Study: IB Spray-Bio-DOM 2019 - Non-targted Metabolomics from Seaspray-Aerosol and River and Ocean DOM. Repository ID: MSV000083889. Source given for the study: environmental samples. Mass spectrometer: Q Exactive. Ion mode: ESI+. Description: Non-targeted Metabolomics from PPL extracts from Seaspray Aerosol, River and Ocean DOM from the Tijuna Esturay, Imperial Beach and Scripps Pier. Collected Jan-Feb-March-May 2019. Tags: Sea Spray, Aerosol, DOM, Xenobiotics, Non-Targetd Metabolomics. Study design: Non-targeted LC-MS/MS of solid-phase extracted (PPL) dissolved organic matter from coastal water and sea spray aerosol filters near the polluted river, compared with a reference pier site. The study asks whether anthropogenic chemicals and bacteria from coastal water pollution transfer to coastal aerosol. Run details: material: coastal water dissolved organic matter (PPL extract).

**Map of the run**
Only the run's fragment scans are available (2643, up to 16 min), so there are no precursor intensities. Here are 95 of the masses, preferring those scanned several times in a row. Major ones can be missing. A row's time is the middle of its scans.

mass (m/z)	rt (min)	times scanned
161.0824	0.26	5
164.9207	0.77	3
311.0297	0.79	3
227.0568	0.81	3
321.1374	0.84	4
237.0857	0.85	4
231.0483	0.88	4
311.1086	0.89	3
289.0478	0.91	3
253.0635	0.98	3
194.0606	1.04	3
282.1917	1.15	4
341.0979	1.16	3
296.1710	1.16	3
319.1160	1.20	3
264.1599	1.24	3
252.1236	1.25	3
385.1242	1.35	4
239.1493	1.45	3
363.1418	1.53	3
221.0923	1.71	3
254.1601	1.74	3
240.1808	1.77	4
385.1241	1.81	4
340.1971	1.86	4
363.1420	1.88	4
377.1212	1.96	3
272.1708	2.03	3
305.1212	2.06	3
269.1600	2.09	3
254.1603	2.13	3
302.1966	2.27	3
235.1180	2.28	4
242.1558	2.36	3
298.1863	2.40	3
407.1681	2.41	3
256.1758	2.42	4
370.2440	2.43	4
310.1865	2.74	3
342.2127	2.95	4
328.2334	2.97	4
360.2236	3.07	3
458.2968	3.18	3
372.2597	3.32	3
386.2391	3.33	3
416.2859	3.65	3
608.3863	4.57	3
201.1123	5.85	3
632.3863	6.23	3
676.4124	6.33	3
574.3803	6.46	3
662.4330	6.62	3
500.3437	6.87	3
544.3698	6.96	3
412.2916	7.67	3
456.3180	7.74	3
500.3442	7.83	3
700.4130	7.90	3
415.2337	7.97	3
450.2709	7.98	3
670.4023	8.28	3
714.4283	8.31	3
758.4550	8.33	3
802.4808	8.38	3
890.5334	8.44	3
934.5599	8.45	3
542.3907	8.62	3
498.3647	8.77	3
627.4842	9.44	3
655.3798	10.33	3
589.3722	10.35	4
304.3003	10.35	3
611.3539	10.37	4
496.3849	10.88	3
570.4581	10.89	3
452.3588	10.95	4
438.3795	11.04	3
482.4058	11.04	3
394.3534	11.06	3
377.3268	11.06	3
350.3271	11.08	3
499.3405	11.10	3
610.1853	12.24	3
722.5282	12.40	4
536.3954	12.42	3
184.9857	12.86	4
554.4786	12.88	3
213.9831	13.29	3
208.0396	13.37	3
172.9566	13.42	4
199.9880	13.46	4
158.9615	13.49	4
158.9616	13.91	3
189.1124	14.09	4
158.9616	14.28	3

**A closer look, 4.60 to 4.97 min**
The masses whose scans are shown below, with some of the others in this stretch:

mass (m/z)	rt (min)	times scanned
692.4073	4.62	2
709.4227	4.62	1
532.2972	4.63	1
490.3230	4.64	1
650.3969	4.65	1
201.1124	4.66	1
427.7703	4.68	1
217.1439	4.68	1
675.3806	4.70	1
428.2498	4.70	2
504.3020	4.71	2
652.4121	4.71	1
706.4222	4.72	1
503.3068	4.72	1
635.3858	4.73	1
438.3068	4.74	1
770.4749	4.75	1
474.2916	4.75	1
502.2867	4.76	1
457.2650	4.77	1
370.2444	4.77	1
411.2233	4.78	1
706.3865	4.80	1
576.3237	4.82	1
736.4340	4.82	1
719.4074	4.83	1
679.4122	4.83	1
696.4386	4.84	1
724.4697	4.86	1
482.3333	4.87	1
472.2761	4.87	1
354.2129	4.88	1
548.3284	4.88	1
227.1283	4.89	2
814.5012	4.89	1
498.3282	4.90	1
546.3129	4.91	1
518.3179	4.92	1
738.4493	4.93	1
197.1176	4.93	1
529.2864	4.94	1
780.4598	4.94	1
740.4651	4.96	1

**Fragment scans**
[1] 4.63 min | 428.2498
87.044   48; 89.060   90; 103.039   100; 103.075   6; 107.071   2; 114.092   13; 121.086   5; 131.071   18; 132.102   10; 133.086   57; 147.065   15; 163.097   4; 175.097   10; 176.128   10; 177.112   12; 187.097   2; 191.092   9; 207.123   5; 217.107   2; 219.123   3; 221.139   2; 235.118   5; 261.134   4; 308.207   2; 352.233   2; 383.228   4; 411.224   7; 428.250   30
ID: Best ion formula, uncertain: C18H38NO10+.
Peaks: 87.044 C4H7O2+ | 89.060 C4H9O2+ | 103.039 C4H7O3+ | 103.075 C5H11O2+ | 121.086 C5H13O3+ | 131.071 C6H11O3+ | 147.065 C6H11O4+ | 175.097 C8H15O4+ | 176.128 C8H18NO3+ | 191.092 C8H15O5+ | 207.123 C9H19O5+ | 235.118 C10H19O6+ loss of C8H19NO4 | 411.224 C18H35O10+ loss of NH3 | 428.250 C18H38NO10+ precursor

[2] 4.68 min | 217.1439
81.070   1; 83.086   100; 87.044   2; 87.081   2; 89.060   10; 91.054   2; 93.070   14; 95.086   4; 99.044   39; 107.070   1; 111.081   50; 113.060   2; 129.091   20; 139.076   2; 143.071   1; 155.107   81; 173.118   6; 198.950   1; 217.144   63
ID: Composition C11H21O4+; not identified further.
Peaks: 83.086 C6H11+ loss of C5H10O4 | 89.060 C4H9O2+ loss of C7H12O2 | 93.070 C7H9+ | 99.044 C5H7O2+ loss of C6H14O2 | 111.081 C7H11O+ loss of C4H10O3 | 129.091 C7H13O2+ loss of C4H8O2 | 155.107 C9H15O2+ loss of C2H6O2 | 173.118 C9H17O3+ loss of C2H4O | 217.144 C11H21O4+ precursor

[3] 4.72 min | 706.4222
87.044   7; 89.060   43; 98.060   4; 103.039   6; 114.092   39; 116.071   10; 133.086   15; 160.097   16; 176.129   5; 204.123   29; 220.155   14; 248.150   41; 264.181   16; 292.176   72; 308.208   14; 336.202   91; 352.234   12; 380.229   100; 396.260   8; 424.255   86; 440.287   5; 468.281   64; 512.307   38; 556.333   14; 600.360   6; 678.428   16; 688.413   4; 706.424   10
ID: Precursor loses CO to 678.428. Candidate ion formulas, none certain: C35H66NO9P2+, score 0.56; C31H64NO16+, score 0.41. The first would be C35H65NO9P2 as [M+H]+. If C35H66NO9P2+: fragments: 678.428 C34H66NO8P2+, 600.360 C31H56NO6P2+, 556.333 C29H52NO5P2+, 512.307 C27H48NO4P2+, 468.281 C25H44NO3P2+, 308.208 C14H30NO6+, 292.176 C13H26NO6+, 264.181 C12H26NO5+, 248.150 C11H22NO5+, 220.155 C10H22NO4+, 204.123 C9H18NO4+, 176.129 C8H18NO3+, 160.097 C7H14NO3+, 116.071 C5H10NO2+, 114.092 C6H12NO+, 103.039 C4H7O3+, 87.044 C4H7O2+. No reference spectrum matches.

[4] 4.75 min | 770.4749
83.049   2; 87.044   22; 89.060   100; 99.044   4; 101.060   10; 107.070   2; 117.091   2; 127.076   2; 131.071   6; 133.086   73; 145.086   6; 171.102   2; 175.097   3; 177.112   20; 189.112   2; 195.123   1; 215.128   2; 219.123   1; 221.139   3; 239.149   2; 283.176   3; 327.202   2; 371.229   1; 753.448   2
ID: Ion C33H72NO18+, likely [M+NH4]+ of C33H68O18; structure open.
Ranked candidates for C33H68O18 [M+NH4]+: OCCOCCOCCOCCOCCOCC(COCCOCCOCCOCCOCCO)OCCOCCOCCOCCOCCO, p=0.13 | none of these, p=0.87
Peaks: 87.044 C4H7O2+ | 89.060 C4H9O2+ | 101.060 C5H9O2+ | 131.071 C6H11O3+ | 145.086 C7H13O3+

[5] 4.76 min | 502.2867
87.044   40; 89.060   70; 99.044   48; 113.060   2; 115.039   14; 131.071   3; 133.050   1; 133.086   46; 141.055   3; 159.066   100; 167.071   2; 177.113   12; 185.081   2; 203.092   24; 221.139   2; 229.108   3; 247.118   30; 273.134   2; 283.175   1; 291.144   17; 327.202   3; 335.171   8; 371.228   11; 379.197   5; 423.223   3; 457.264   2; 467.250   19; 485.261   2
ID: Ion C21H44NO12+, likely [M+NH4]+ of C21H40O12; structure open.
Ranked candidates for C21H40O12 [M+NH4]+: O=C(O)CCCC(=O)OCCOCCOCCOCCOCCOCCOCCOCCO (in silico), p=0.19 | none of these, p=0.81
Peaks: 87.044 C4H7O2+ | 89.060 C4H9O2+ | 99.044 C5H7O2+ | 115.039 C5H7O3+ | 159.066 C7H11O4+ | 203.092 C9H15O5+ | 247.118 C11H19O6+ | 371.228 C16H35O9+ loss of C5H9NO3 | 467.250 C21H39O11+ loss of H2O + NH3

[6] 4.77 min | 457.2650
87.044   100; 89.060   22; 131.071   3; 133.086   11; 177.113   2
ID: Composition C20H41O11+; not identified further. Likely class: Organooxygen compounds.
Peaks: 87.044 C4H7O2+ | 89.060 C4H9O2+

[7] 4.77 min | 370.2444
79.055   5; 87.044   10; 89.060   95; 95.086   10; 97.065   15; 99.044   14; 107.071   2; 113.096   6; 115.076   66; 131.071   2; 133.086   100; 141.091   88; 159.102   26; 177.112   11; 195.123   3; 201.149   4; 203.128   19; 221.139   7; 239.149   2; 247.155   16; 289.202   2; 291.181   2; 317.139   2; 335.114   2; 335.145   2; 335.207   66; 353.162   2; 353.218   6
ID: Ion C16H36NO8+, likely [M+NH4]+ of C16H32O8; structure open.
Peaks: 79.055 C6H7+ | 87.044 C4H7O2+ | 89.060 C4H9O2+ | 95.086 C7H11+ | 97.065 C6H9O+ | 99.044 C5H7O2+ | 113.096 C7H13O+ | 115.076 C6H11O2+ | 141.091 C8H13O2+ | 159.102 C8H15O3+ | 203.128 C10H19O4+ | 221.139 C10H21O5+ loss of C6H15NO3 | 335.207 C16H31O7+ loss of H2O + NH3 | 353.218 C16H33O8+ loss of NH3

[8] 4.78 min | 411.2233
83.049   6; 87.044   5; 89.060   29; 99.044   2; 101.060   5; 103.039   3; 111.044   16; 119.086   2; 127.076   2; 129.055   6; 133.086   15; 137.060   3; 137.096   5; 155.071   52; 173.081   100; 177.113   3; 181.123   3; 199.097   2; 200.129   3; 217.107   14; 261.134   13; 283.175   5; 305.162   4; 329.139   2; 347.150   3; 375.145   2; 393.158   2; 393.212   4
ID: Tentatively O=C(O)CCCCC(=O)OCCOCCOCCOCCOCCOCCO or a related isomer (C18H34O10, [M+H]+).
Ranked candidates for C18H34O10 [M+H]+: O=C(O)CCCCC(=O)OCCOCCOCCOCCOCCOCCO, p=0.37 | bis[2-[2-(2-hydroxyethoxy)ethoxy]ethyl] hexanedioate, O=C(CCCCC(=O)OCCOCCOCCO)OCCOCCOCCO, p=0.14 | none of these, p=0.49
Peaks: 83.049 C5H7O+ | 87.044 C4H7O2+ | 89.060 C4H9O2+ | 101.060 C5H9O2+ | 111.044 C6H7O2+ | 129.055 C6H9O3+ | 137.096 C9H13O+ | 155.071 C8H11O3+ | 173.081 C8H13O4+ | 217.107 C10H17O5+ loss of C8H18O5 | 261.134 C12H21O6+ loss of C6H14O4 | 283.175 C12H27O7+ loss of C6H8O3

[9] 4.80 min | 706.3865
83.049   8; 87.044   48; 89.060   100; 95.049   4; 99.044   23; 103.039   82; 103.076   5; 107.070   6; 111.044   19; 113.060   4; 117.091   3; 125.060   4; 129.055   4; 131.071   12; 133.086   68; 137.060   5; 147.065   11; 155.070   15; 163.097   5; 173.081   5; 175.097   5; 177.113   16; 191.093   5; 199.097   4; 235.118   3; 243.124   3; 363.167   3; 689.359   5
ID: Ion C30H60NO17+, likely [M+NH4]+ of C30H56O17; structure open.
Peaks: 83.049 C5H7O+ | 87.044 C4H7O2+ | 89.060 C4H9O2+ | 99.044 C5H7O2+ | 103.039 C4H7O3+ | 103.076 C5H11O2+ | 107.070 C4H11O3+ | 111.044 C6H7O2+ | 113.060 C6H9O2+ | 125.060 C7H9O2+ | 129.055 C6H9O3+ | 131.071 C6H11O3+ | 137.060 C8H9O2+ | 147.065 C6H11O4+ | 155.070 C8H11O3+ | 163.097 C7H15O4+ | 173.081 C8H13O4+ | 175.097 C8H15O4+ | 191.093 C8H15O5+ | 689.359 C30H57O17+ loss of NH3

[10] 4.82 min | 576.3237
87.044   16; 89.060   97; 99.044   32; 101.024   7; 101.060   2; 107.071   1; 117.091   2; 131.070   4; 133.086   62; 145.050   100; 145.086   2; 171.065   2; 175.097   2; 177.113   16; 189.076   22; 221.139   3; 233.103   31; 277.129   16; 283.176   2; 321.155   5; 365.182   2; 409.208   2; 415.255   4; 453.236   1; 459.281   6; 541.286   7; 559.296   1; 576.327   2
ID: Ion C24H50NO14+, likely [M+NH4]+ of C24H46O14; structure open.
Ranked candidates for C24H46O14 [M+NH4]+: O=C(O)CCC(=O)OCCOCCOCCOCCOCCOCCOCCOCCOCCOCCO (in silico), p=0.16 | none of these, p=0.84
Peaks: 87.044 C4H7O2+ | 89.060 C4H9O2+ | 99.044 C5H7O2+ | 101.024 C4H5O3+ | 131.070 C6H11O3+ | 145.050 C6H9O4+ | 189.076 C8H13O5+ | 233.103 C10H17O6+ | 277.129 C12H21O7+ | 459.281 C20H43O11+ loss of C4H7NO3 | 541.286 C24H45O13+ loss of H2O + NH3 | 576.327 C24H50NO14+ precursor

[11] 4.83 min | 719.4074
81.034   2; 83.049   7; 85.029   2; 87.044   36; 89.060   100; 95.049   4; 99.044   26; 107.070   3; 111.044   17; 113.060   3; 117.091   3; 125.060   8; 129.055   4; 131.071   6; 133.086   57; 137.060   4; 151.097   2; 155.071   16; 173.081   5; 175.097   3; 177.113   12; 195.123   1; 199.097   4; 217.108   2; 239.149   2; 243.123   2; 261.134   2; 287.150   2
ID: Best ion formula, uncertain: C32H63O17+. This ion alone may not settle the call.
Peaks: 83.049 C5H7O+ | 87.044 C4H7O2+ | 89.060 C4H9O2+ | 99.044 C5H7O2+ | 111.044 C6H7O2+ | 125.060 C7H9O2+ | 129.055 C6H9O3+ | 131.071 C6H11O3+ | 137.060 C8H9O2+ | 155.071 C8H11O3+ | 173.081 C8H13O4+

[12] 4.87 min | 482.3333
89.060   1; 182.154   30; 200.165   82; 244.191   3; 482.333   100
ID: Composition C23H48NO9+; not identified further.
Peaks: 182.154 C11H20NO+ | 200.165 C11H22NO2+ | 482.333 C23H48NO9+ precursor

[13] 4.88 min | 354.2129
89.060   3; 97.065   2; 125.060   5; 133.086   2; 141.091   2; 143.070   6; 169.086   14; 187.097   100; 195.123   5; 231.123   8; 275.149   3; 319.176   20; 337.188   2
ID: Ion C15H32NO8+, likely [M+NH4]+ of C15H28O8; structure open.
Ranked candidates for C15H28O8 [M+NH4]+: O=C(O)CCCCCC(=O)OCCOCCOCCOCCO (in silico), p=0.21 | none of these, p=0.79
Peaks: 125.060 C7H9O2+ | 143.070 C7H11O3+ | 169.086 C9H13O3+ | 187.097 C9H15O4+ | 195.123 C8H19O5+ loss of C7H13NO3 | 319.176 C15H27O7+ loss of H2O + NH3

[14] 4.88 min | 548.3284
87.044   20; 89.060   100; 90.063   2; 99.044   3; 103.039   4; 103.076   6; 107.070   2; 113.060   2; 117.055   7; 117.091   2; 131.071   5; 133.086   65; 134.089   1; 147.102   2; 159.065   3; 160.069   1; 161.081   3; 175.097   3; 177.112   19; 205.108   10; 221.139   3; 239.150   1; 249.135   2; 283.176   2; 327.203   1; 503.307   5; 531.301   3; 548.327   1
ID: Ion C23H50NO13+, likely [M+NH4]+ of C23H46O13; structure open. Likely class: Carboxylic acids and derivatives.
Ranked candidates for C23H46O13 [M+NH4]+: O=C(O)CCOCCOCCOCCOCCOCCOCCOCCOCCOCCOCCO, p=0.20 | COC(=O)COCCOCCOCCOCCOCCOCCOCCOCCOCCOCCO, p=0.12 | O=COCCOCCOCCOCCOCCOCCOCCOCCOCCOCCOCCO (in silico), p=0.11 | none of these, p=0.57
Peaks: 87.044 C4H7O2+ | 89.060 C4H9O2+ | 103.076 C5H11O2+ | 117.055 C5H9O3+ | 131.071 C6H11O3+ | 205.108 C9H17O5+ | 503.307 C22H47O12+ loss of CH3NO | 548.327 C23H50NO13+ precursor

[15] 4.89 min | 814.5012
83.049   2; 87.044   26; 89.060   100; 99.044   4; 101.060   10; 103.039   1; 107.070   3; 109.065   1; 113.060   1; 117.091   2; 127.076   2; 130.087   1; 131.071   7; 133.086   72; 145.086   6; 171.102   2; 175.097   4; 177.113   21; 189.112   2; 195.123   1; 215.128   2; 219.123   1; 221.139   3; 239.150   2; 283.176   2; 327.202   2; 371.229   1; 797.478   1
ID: Ion C35H76NO19+, likely [M+NH4]+ of C35H72O19; structure open.
Ranked candidates for C35H72O19 [M+NH4]+: OCCOCCOCCOCCOCCOCCOCCOCCOCCOCCOCCOCCOCCOCCOCCOCCOCC(O)CO (in silico), p=0.08 | OCCOCCOCCOCCOCC(COCCOCCOCCO)(COCCOCCOCCOCCO)COCCOCCOCCOCCO, p=0.05 | none of these, p=0.87
Peaks: 87.044 C4H7O2+ | 89.060 C4H9O2+ | 101.060 C5H9O2+ | 131.071 C6H11O3+ | 145.086 C7H13O3+ | 175.097 C8H15O4+

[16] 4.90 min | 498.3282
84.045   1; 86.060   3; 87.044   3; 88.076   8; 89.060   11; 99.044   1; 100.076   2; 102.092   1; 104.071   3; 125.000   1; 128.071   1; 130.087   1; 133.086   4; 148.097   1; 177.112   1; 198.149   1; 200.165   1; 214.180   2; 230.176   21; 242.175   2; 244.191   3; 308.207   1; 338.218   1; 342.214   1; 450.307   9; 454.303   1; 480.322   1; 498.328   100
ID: Best ion formula, uncertain: C23H48NO10+.
Ranked candidates for C23H47NO10 [M+H]+: CC(C)(C)OC(=O)CCOCCOCCOCCOCCOCCOCCOCCOCCN, p=0.38 | CCCOCCOCCOCCOCCOCCOCCOCCOCCOCCNC(C)=O, p=0.06 | none of these, p=0.56
Peaks: 84.045 C4H6NO+ | 86.060 C4H8NO+ | 87.044 C4H7O2+ | 88.076 C4H10NO+ | 89.060 C4H9O2+ | 100.076 C5H10NO+ | 104.071 C4H10NO2+ | 200.165 C11H22NO2+ | 214.180 C12H24NO2+ | 230.176 C12H24NO3+ | 242.175 C13H24NO3+ | 244.191 C13H26NO3+ | 308.207 C14H30NO6+ loss of C9H18O4 | 450.307 C22H44NO8+ loss of CH4O2 | 498.328 C23H48NO10+ precursor

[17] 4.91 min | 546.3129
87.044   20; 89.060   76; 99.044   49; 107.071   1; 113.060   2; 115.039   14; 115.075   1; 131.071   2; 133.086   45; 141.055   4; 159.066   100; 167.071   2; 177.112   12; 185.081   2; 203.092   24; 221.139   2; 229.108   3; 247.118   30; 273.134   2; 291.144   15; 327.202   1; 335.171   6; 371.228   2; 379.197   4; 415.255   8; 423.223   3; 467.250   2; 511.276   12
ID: Ion C23H48NO13+, likely [M+NH4]+ of C23H44O13; structure open.
Ranked candidates for C23H44O13 [M+NH4]+: O=C(O)CCCC(=O)OCCOCCOCCOCCOCCOCCOCCOCCOCCO (in silico), p=0.12 | none of these, p=0.88
Peaks: 87.044 C4H7O2+ | 89.060 C4H9O2+ | 99.044 C5H7O2+ | 115.039 C5H7O3+ | 159.066 C7H11O4+ | 203.092 C9H15O5+ | 247.118 C11H19O6+ | 291.144 C13H23O7+ | 415.255 C18H39O10+ loss of C5H9NO3 | 511.276 C23H43O12+ loss of H2O + NH3

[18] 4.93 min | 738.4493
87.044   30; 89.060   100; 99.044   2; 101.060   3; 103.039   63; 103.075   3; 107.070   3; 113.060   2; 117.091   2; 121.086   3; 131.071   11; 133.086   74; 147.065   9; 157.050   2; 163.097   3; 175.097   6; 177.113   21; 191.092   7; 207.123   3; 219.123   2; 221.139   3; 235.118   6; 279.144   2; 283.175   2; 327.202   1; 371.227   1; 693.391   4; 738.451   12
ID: Ion C32H68NO17+, likely [M+NH4]+ of C32H64O17; structure open.
Ranked candidates for C32H64O17 [M+NH4]+: CC(C)(C)OC(=O)COCCOCCOCCOCCOCCOCCOCCOCCOCCOCCOCCOCCOCCOO (in silico), p=0.07 | CC(=O)OCCOCCOCCOCCOCCOCCOCCOCCOCCOCCOCCOCCOCCOCCOCCO, p=0.04 | none of these, p=0.89
Peaks: 87.044 C4H7O2+ | 89.060 C4H9O2+ | 103.039 C4H7O3+ | 131.071 C6H11O3+ | 147.065 C6H11O4+ | 175.097 C8H15O4+ | 191.092 C8H15O5+ | 235.118 C10H19O6+ | 738.451 C32H68NO17+ precursor

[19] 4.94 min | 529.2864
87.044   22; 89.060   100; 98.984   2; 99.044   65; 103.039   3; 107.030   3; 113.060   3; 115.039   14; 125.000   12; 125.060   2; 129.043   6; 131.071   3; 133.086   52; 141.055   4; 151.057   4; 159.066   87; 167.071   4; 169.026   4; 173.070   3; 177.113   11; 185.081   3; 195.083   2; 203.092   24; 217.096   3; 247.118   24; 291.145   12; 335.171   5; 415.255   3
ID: Comes out with scan 17, and together they fit one molecule, C23H44O13, as [M+NH4]+ there and [M+H]+ here. That would make the ion C23H45O13+.
Peaks: 87.044 C4H7O2+ | 89.060 C4H9O2+ | 99.044 C5H7O2+ | 115.039 C5H7O3+ | 141.055 C7H9O3+ | 159.066 C7H11O4+ | 203.092 C9H15O5+ | 247.118 C11H19O6+ | 291.145 C13H23O7+ | 335.171 C15H27O8+ loss of C8H18O5

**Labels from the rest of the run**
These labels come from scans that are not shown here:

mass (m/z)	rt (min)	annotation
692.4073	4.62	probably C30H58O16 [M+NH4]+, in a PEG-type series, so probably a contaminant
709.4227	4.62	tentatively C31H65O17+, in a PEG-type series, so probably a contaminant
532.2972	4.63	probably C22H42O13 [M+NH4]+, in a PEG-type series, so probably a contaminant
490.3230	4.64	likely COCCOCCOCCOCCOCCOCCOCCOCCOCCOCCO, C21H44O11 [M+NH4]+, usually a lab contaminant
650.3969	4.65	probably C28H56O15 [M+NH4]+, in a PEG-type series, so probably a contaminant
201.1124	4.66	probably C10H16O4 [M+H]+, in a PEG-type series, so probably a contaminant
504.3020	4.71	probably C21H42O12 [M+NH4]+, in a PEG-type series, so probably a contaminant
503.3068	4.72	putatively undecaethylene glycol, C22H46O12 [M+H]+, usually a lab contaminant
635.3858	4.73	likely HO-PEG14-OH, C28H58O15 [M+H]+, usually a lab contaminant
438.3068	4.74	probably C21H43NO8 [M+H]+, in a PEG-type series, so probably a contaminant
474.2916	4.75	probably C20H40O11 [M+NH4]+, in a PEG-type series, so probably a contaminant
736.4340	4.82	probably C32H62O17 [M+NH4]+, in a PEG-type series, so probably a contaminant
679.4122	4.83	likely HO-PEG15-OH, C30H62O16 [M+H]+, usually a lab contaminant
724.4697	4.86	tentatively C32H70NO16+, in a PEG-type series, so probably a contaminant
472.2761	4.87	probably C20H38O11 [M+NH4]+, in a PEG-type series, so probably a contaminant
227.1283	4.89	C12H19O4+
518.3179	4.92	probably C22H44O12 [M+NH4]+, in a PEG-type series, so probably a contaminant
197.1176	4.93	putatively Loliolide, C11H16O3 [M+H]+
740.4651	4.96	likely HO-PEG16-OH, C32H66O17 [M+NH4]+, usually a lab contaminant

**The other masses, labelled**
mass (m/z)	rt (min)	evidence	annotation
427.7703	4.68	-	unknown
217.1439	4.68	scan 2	C11H21O4+
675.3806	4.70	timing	probably [M+H]+ of the molecule that gives 692.4073 (C30H58O16), in a PEG-type series, so probably a contaminant
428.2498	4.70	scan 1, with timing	probably [M+NH4]+ of the molecule that gives 411.2233 (tentatively O=C(O)CCCCC(=O)OCCOCCOCCOCCOCCOCCO or an isomer), usually a lab contaminant
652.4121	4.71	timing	probably [M+NH4]+ of the molecule that gives 635.3858 (likely HO-PEG14-OH), usually a lab contaminant
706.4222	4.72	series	likely an ethoxylated polymer, one of a series with steps of C2H4O
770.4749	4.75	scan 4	probably C33H68O18 [M+NH4]+, in a PEG-type series, so probably a contaminant
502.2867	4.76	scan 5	probably C21H40O12 [M+NH4]+
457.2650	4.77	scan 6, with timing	probably [M+H]+ of the molecule that gives 474.2916 (C20H40O11), in a PEG-type series, so probably a contaminant
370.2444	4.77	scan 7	probably C16H32O8 [M+NH4]+
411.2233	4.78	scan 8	tentatively O=C(O)CCCCC(=O)OCCOCCOCCOCCOCCOCCO or an isomer, C18H34O10 [M+H]+, usually a lab contaminant
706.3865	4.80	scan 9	probably C30H56O17 [M+NH4]+
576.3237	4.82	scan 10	probably C24H46O14 [M+NH4]+, in a PEG-type series, so probably a contaminant
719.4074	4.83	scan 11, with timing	probably [M+H]+ of the molecule that gives 736.4340 (C32H62O17), in a PEG-type series, so probably a contaminant
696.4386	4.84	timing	probably [M+NH4]+ of the molecule that gives 679.4122 (likely HO-PEG15-OH), usually a lab contaminant
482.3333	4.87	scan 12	C23H48NO9+, in a PEG-type series, so probably a contaminant
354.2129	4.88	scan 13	probably C15H28O8 [M+NH4]+, in a PEG-type series, so probably a contaminant
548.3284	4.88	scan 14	probably C23H46O13 [M+NH4]+, in a PEG-type series, so probably a contaminant
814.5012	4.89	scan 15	probably C35H72O19 [M+NH4]+, in a PEG-type series, so probably a contaminant
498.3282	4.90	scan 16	tentatively C23H48NO10+
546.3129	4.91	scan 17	probably C23H44O13 [M+NH4]+
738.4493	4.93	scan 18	probably C32H64O17 [M+NH4]+
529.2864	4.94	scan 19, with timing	probably [M+H]+ of the molecule that gives 546.3129 (C23H44O13)
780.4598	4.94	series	likely an ethoxylated polymer, one of a series with steps of C2H4O

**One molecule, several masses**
- At 4.62 min, 2 masses probably come from one molecule, C30H58O16, in a PEG-type series, so probably a contaminant: 692.4073 [M+NH4]+ and 675.3806 [M+H]+.
- At 4.73 min, 2 masses probably come from one molecule, likely HO-PEG14-OH (C28H58O15), usually a lab contaminant: 635.3858 [M+H]+ and 652.4121 [M+NH4]+.
- At 4.75 min, 2 masses probably come from one molecule, C20H40O11, in a PEG-type series, so probably a contaminant: 474.2916 [M+NH4]+ and 457.2650 [M+H]+.
- At 4.78 min, 2 masses probably come from one molecule, tentatively O=C(O)CCCCC(=O)OCCOCCOCCOCCOCCOCCO or an isomer (C18H34O10), usually a lab contaminant: 411.2233 [M+H]+ and 428.2498 [M+NH4]+.
- At 4.82 min, 2 masses probably come from one molecule, C32H62O17, in a PEG-type series, so probably a contaminant: 736.4340 [M+NH4]+ and 719.4074 [M+H]+.
- At 4.83 min, 2 masses probably come from one molecule, likely HO-PEG15-OH (C30H62O16), usually a lab contaminant: 679.4122 [M+H]+ and 696.4386 [M+NH4]+.
- At 4.91 min, 2 masses probably come from one molecule, C23H44O13: 546.3129 [M+NH4]+ and 529.2864 [M+H]+.